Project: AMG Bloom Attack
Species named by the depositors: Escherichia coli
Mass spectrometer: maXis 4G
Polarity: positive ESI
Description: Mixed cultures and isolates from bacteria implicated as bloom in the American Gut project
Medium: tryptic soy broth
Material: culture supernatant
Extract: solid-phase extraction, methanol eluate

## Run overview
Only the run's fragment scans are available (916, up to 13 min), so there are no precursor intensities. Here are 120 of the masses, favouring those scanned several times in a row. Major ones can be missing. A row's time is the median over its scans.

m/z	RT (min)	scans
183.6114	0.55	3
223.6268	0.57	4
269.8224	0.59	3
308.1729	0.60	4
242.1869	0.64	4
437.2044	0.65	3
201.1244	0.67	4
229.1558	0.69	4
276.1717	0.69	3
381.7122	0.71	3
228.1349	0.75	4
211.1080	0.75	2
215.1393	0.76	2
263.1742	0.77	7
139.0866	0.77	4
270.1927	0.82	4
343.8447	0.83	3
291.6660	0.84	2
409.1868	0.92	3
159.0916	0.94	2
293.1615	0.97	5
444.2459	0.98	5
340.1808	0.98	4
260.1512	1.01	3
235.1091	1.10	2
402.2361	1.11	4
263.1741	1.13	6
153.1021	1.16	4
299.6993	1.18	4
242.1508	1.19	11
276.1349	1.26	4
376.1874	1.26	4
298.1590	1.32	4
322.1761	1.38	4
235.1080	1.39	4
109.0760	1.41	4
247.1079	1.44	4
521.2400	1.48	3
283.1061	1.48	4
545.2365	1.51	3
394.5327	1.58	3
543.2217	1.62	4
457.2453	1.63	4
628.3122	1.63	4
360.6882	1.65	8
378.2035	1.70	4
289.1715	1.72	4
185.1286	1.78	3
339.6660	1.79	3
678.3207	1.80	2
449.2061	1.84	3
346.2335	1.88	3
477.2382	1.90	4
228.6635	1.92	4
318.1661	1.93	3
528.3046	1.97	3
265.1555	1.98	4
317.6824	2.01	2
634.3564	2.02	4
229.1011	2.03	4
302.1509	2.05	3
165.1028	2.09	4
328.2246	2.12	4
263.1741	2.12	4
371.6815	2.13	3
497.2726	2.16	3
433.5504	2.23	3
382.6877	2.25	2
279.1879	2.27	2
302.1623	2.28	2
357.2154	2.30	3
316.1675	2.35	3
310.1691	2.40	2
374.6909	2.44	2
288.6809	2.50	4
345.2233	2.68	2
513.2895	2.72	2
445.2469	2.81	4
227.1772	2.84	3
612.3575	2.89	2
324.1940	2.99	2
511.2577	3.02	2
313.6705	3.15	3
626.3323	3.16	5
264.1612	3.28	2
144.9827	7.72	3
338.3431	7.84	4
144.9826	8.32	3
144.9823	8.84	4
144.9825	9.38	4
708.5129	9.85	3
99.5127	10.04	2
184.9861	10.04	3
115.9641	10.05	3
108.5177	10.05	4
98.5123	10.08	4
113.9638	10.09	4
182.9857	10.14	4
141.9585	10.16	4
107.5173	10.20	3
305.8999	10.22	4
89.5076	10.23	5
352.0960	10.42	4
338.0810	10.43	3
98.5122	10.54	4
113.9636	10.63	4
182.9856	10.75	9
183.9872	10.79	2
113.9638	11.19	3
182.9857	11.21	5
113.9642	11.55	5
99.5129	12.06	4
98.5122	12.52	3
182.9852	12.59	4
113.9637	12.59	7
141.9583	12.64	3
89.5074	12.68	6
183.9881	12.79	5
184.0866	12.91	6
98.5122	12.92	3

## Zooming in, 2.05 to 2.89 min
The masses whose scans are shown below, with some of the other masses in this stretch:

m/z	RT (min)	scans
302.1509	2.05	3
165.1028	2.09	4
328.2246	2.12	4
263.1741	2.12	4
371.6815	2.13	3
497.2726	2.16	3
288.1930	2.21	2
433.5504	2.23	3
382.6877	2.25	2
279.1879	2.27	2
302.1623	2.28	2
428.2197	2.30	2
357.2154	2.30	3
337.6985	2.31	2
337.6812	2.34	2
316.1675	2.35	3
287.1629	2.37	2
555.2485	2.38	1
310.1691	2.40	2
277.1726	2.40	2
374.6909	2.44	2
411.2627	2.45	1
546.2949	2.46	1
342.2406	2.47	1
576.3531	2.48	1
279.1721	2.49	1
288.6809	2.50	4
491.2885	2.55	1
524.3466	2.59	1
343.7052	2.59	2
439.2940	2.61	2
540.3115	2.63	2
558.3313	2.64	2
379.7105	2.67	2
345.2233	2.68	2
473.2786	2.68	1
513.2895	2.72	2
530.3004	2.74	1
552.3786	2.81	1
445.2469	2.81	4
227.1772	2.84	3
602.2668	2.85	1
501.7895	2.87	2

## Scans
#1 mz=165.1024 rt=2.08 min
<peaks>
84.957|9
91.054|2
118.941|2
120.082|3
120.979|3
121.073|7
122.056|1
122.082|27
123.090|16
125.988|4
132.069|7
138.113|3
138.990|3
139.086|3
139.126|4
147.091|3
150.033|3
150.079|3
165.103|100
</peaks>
Ion C9H13N2O+, likely [M+H]+ of C9H12N2O; structure open. Confidence 0.93. Likely class: Diazines.
Assigned peaks: m/z 91.054 C7H7+ (C2H6N2O lost) | m/z 120.082 C8H10N+ (CH3NO lost) | m/z 123.090 C7H11N2+ (C2H2O lost) | m/z 139.086 C7H11N2O+ (C2H2 lost) | m/z 147.091 C9H11N2+ (H2O lost) | m/z 165.103 C9H13N2O+ (precursor)

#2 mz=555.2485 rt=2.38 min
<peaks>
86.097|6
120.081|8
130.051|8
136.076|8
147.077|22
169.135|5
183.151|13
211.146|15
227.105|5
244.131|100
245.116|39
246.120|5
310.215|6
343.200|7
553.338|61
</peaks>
Ion C28H35N4O8+, likely [M+H]+ of C28H34N4O8; structure open. Confidence 0.98. Likely class: Polypeptides.
Ranked candidates for C28H34N4O8 [M+H]+: NC(Cc1ccccc1)C(=O)NC(Cc1ccc(O)cc1)C(=O)N1CCCC1C(=O)NC(CCC(=O)O)C(=O)O (in silico) 0.21 | other 0.79
Assigned peaks: m/z 86.097 C5H12N+ | m/z 120.081 C8H10N+ | m/z 130.051 C5H8NO3+ | m/z 136.076 C8H10NO+ | m/z 147.077 C5H11N2O3+ | m/z 169.135 C9H17N2O+ | m/z 183.151 C10H19N2O+ | m/z 211.146 C11H19N2O2+

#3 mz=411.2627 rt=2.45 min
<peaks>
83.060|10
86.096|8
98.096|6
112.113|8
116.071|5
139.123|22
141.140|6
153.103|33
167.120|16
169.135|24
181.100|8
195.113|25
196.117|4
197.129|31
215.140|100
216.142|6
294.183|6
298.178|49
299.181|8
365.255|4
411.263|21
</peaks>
Ion C20H35N4O5+, likely [M+H]+ of C20H34N4O5; structure open. Confidence 0.93.
Assigned peaks: m/z 83.060 C4H7N2+ | m/z 86.096 C5H12N+ | m/z 98.096 C6H12N+ | m/z 112.113 C7H14N+ | m/z 116.071 C5H10NO2+ | m/z 139.123 C8H15N2+ | m/z 141.140 C8H17N2+ | m/z 153.103 C8H13N2O+ | m/z 167.120 C9H15N2O+ | m/z 169.135 C9H17N2O+ | m/z 181.100 C14H13+ | m/z 195.113 C10H15N2O2+ | m/z 197.129 C10H17N2O2+ | m/z 215.140 C10H19N2O3+ | m/z 294.183 C15H24N3O3+ | m/z 365.255 C19H33N4O3+ (CH2O2 lost) | m/z 411.263 C20H35N4O5+ (precursor)

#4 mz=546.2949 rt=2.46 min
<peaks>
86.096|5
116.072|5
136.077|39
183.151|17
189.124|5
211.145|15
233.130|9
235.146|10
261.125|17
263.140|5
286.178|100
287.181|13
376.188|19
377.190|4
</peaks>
Ion C27H40N5O7+, likely [M+H]+ of C27H39N5O7; structure open. Confidence 0.96. Likely class: Polypeptides.
Assigned peaks: m/z 86.096 C5H12N+ | m/z 116.072 C5H10NO2+ | m/z 136.077 C8H10NO+ | m/z 183.151 C10H19N2O+ | m/z 189.124 C8H17N2O3+ | m/z 211.145 C11H19N2O2+ | m/z 233.130 C13H17N2O2+ | m/z 261.125 C14H17N2O3+ | m/z 263.140 C14H19N2O3+

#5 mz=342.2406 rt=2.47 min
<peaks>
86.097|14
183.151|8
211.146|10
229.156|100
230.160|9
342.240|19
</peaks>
Level 2: diprotin A | C17H31N3O4 | [M+H]+ | CCC(C)C(N)C(=O)N1CCCC1C(=O)NC(C(=O)O)C(C)CC Isomers are not excluded. Compound class: Organic acids and derivatives / Carboxylic acids and derivatives.
Assigned peaks: m/z 86.097 C5H12N+ | m/z 183.151 C10H19N2O+ | m/z 211.146 C11H19N2O2+ | m/z 229.156 C11H21N2O3+ | m/z 342.240 C17H32N3O4+ (precursor)

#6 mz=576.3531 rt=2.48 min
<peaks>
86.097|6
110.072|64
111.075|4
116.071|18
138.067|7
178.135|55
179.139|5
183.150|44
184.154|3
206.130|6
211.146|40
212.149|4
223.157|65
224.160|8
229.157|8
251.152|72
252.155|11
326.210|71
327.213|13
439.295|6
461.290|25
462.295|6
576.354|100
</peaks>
Ion C28H46N7O6+, likely [M+H]+ of C28H45N7O6; structure open. Confidence 0.99. Likely class: Polypeptides.
Ranked candidates for C28H45N7O6 [M+H]+: CC(C)CC(NC(=O)C1CCCN1C(=O)C(CC(C)C)NC(=O)C(N)Cc1cnc[nH]1)C(=O)N1CCCC1C(=O)O 0.13 | CCC(C)C(NC(=O)C1CCCN1C(=O)C(NC(=O)C(N)Cc1cnc[nH]1)C(C)CC)C(=O)N1CCCC1C(=O)O (in silico) 0.04 | CCC(C)C(NC(=O)C(N)Cc1cnc[nH]1)C(=O)N1CCCC1C(=O)NC(CC(C)C)C(=O)N1CCCC1C(=O)O (in silico) 0.03 | other 0.80
Assigned peaks: m/z 86.097 C5H12N+ | m/z 110.072 C5H8N3+ | m/z 116.071 C5H10NO2+ | m/z 178.135 C10H16N3+ | m/z 183.150 C10H19N2O+ | m/z 206.130 C11H16N3O+ | m/z 211.146 C11H19N2O2+ | m/z 576.354 C28H46N7O6+ (precursor)

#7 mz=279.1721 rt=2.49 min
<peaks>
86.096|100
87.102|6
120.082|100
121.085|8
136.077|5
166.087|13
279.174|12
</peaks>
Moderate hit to H-Leu-Phe-OH, CC(C)CC(N)C(=O)NC(Cc1ccccc1)C(=O)O; C15H22N2O3 as [M+H]+. The formula is firmer than the structure. The spectrum does not separate it from Phenylalanylisoleucine (CCC(C)C(NC(=O)C(N)Cc1ccccc1)C(=O)O). Belongs to Organic acids and derivatives > Carboxylic acids and derivatives.
Assigned peaks: m/z 86.096 C5H12N+ | m/z 120.082 C8H10N+ | m/z 166.087 C9H12NO2+ | m/z 279.174 C15H23N2O3+ (precursor)

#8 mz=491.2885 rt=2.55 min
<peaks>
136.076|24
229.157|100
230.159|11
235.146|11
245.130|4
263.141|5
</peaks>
Ion formula C25H39N4O6+; adduct and structure open. Confidence 0.99. Likely class: Carboxylic acids and derivatives.
Assigned peaks: m/z 136.076 C8H10NO+ | m/z 235.146 C13H19N2O2+ | m/z 245.130 C14H17N2O2+

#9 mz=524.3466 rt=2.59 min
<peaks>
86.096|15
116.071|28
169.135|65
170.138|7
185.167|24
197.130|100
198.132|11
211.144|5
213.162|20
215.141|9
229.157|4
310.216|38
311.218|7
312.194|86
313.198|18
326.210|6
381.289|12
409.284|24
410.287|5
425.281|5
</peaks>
Ion C26H46N5O6+, likely [M+H]+ of C26H45N5O6; structure open. Confidence 0.98. Likely class: Polypeptides.
Ranked candidates for C26H45N5O6 [M+H]+: CC(C)CC(NC(=O)C(N)C(C)C)C(=O)N1CCCC1C(=O)NC(C(=O)N1CCCC1C(=O)O)C(C)C 0.45 | CCC(C)C(NC(=O)C(N)C(C)C)C(=O)N1CCCC1C(=O)NC(C(=O)N1CCCC1C(=O)O)C(C)C (in silico) 0.05 | other 0.50
Assigned peaks: m/z 86.096 C5H12N+ | m/z 116.071 C5H10NO2+ | m/z 169.135 C9H17N2O+ | m/z 185.167 C10H21N2O+ | m/z 197.130 C10H17N2O2+ | m/z 211.144 C11H19N2O2+ | m/z 213.162 C11H21N2O2+ | m/z 215.141 C10H19N2O3+ | m/z 312.194 C15H26N3O4+ | m/z 326.210 C16H28N3O4+

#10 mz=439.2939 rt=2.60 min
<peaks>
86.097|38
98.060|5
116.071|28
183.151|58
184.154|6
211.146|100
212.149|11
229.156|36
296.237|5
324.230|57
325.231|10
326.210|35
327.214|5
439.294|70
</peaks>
Ion C22H39N4O5+, likely [M+H]+ of C22H38N4O5; structure open. Confidence 0.99. Likely class: Polypeptides.
Ranked candidates for C22H38N4O5 [M+H]+: CC(C)CC(N)C(=O)N1CCCC1C(=O)NC(CC(C)C)C(=O)N1CCCC1C(=O)O (in silico) 0.07 | CCC(C)C(N)C(=O)N1CCCC1C(=O)NC(CC(C)C)C(=O)N1CCCC1C(=O)O (in silico) 0.04 | CCC(C)C(NC(=O)C1CCCN1C(=O)C(N)CC(C)C)C(=O)N1CCCC1C(=O)O (in silico) 0.03 | other 0.86
Assigned peaks: m/z 86.097 C5H12N+ | m/z 98.060 C5H8NO+ | m/z 116.071 C5H10NO2+ | m/z 183.151 C10H19N2O+ | m/z 211.146 C11H19N2O2+ | m/z 229.156 C11H21N2O3+ | m/z 296.237 C21H30N+ | m/z 324.230 C17H30N3O3+ | m/z 439.294 C22H39N4O5+ (precursor)

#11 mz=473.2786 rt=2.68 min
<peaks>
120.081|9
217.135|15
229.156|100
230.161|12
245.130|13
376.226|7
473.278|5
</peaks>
Ion C25H37N4O5+, likely [M+H]+ of C25H36N4O5; structure open. Confidence 1.00. Likely class: Polypeptides.
Ranked candidates for C25H36N4O5 [M+H]+: CCC(C)C(NC(=O)C1CCCN1C(=O)C(Cc1ccccc1)NC(=O)C1CCCN1)C(=O)O (in silico) 0.19 | CC(C)CC(NC(=O)C1CCCN1C(=O)C(Cc1ccccc1)NC(=O)C1CCCN1)C(=O)O (in silico) 0.03 | other 0.78
Assigned peaks: m/z 120.081 C8H10N+ | m/z 217.135 C13H17N2O+ | m/z 229.156 C11H21N2O3+ | m/z 245.130 C14H17N2O2+ | m/z 473.278 C25H37N4O5+ (precursor)

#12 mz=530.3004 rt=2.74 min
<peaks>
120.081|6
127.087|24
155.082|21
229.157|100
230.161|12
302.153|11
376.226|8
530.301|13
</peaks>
Ion C27H40N5O6+, likely [M+H]+ of C27H39N5O6; structure open. Confidence 0.98. Likely class: Polypeptides.
Ranked candidates for C27H39N5O6 [M+H]+: CCC(C)C(NC(=O)C1CCCN1C(=O)C(Cc1ccccc1)NC(=O)C1CCCN1C(=O)CN)C(=O)O 0.49 | CC(C)CC(NC(=O)C1CCCN1C(=O)C(Cc1ccccc1)NC(=O)C1CCCN1C(=O)CN)C(=O)O 0.21 | other 0.30
Assigned peaks: m/z 120.081 C8H10N+ | m/z 127.087 C6H11N2O+ | m/z 155.082 C7H11N2O2+ | m/z 302.153 C16H20N3O3+ | m/z 530.301 C27H40N5O6+ (precursor)

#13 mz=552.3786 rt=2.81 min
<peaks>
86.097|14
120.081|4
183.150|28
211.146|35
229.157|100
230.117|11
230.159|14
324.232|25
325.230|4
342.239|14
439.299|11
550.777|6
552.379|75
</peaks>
Ion C28H50N5O6+, likely [M+H]+ of C28H49N5O6; structure open. Confidence 0.96.
Ranked candidates for C28H49N5O6 [M+H]+: CC(C)CC(N)C(=O)N1CCCC1C(=O)NC(CC(C)C)C(=O)N1CCCC1C(=O)NC(CC(C)C)C(=O)O 0.33 | CCC(C)C(N)C(=O)N1CCCC1C(=O)NC(C(=O)N1CCCC1C(=O)NC(C(=O)O)C(C)CC)C(C)CC (in silico) 0.10 | other 0.57
Assigned peaks: m/z 86.097 C5H12N+ | m/z 120.081 C8H10N+ | m/z 183.150 C10H19N2O+ | m/z 211.146 C11H19N2O2+ | m/z 230.117 C14H16NO2+ | m/z 325.230 C14H33N2O6+ | m/z 342.239 C17H32N3O4+ | m/z 439.299 C27H39N2O3+ | m/z 552.379 C28H50N5O6+ (precursor)

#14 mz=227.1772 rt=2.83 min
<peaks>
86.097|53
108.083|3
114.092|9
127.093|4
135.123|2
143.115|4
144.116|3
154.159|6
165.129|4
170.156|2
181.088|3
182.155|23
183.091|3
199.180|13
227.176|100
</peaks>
Ion C12H23N2O2+, likely [M+H]+ of C12H22N2O2; structure open. Confidence 0.94. Likely class: Carboxylic acids and derivatives.
Ranked candidates for C12H22N2O2 [M+H]+: Cyclo(L-leucyl-leucyl), CC(C)CC1NC(=O)C(CC(C)C)NC1=O 0.51 | Cyclo-(Leu-Ile), CCC(C)C1N=C(O)C(CC(C)C)N=C1O 0.04 | other 0.45
Assigned peaks: m/z 86.097 C5H12N+ | m/z 114.092 C6H12NO+ | m/z 154.159 C10H20N+ (C2H3NO2 lost) | m/z 170.156 C10H20NO+ (C2H3NO lost) | m/z 182.155 C11H20NO+ (CH3NO lost) | m/z 199.180 C11H23N2O+ (CO lost) | m/z 227.176 C12H23N2O2+ (precursor)

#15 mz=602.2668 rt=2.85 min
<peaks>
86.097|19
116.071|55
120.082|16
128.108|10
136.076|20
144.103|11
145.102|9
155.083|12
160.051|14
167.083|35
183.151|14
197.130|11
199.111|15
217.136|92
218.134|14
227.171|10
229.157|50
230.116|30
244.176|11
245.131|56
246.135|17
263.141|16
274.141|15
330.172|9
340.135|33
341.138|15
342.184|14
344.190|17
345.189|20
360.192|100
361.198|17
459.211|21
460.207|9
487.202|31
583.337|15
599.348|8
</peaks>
Ion C29H40N5O7S+, likely [M+H]+ of C29H39N5O7S; structure open. Confidence 0.96. Likely class: Polypeptides.
Ranked candidates for C29H39N5O7S [M+H]+: CSCCC(NC(=O)C1CCC(=O)N1)C(=O)N1CCCC1C(=O)NC(Cc1ccccc1)C(=O)N1CCCC1C(=O)O (in silico) 0.21 | other 0.79
Assigned peaks: m/z 86.097 C5H12N+ | m/z 116.071 C5H10NO2+ | m/z 120.082 C8H10N+ | m/z 128.108 C7H14NO+ | m/z 136.076 C8H10NO+ | m/z 144.103 C7H14NO2+ | m/z 145.102 C11H13+ | m/z 155.083 C7H11N2O2+ | m/z 160.051 C8H6N3O+ | m/z 183.151 C10H19N2O+ | m/z 197.130 C10H17N2O2+ | m/z 274.141 C11H20N3O5+

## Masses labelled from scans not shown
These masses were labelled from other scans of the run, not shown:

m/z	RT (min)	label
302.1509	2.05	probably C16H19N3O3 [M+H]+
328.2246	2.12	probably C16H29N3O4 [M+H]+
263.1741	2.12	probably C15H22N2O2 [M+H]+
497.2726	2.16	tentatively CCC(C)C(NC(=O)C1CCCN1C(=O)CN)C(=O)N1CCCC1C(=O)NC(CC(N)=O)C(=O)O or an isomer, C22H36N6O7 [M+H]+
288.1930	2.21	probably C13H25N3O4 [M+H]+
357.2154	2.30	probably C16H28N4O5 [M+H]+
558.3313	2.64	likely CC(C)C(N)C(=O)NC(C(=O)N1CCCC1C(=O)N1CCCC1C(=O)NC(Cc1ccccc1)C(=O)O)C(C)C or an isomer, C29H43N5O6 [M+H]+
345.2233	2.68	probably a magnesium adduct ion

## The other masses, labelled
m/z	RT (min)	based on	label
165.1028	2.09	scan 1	probably C9H12N2O [M+H]+
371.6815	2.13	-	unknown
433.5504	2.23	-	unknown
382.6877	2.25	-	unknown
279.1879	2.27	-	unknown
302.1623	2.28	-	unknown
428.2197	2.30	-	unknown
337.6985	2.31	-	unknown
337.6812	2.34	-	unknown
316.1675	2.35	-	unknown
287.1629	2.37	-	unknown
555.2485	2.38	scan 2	probably C28H34N4O8 [M+H]+
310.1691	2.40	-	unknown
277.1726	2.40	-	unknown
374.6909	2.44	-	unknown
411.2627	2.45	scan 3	probably C20H34N4O5 [M+H]+
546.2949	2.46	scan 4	probably C27H39N5O7 [M+H]+
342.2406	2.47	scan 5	putatively diprotin A or an isomer, C17H31N3O4 [M+H]+
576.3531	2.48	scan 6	probably C28H45N7O6 [M+H]+
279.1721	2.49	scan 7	tentatively H-Leu-Phe-OH or an isomer, C15H22N2O3 [M+H]+
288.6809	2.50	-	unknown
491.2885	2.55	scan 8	C25H39N4O6+
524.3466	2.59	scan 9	probably C26H45N5O6 [M+H]+
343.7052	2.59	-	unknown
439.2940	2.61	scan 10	probably C22H38N4O5 [M+H]+
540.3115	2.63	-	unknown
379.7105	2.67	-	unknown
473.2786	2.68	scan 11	probably C25H36N4O5 [M+H]+
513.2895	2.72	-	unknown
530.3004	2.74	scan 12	probably C27H39N5O6 [M+H]+
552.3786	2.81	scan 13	probably C28H49N5O6 [M+H]+
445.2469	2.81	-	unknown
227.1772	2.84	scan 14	probably C12H22N2O2 [M+H]+
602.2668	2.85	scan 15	probably C29H39N5O7S [M+H]+
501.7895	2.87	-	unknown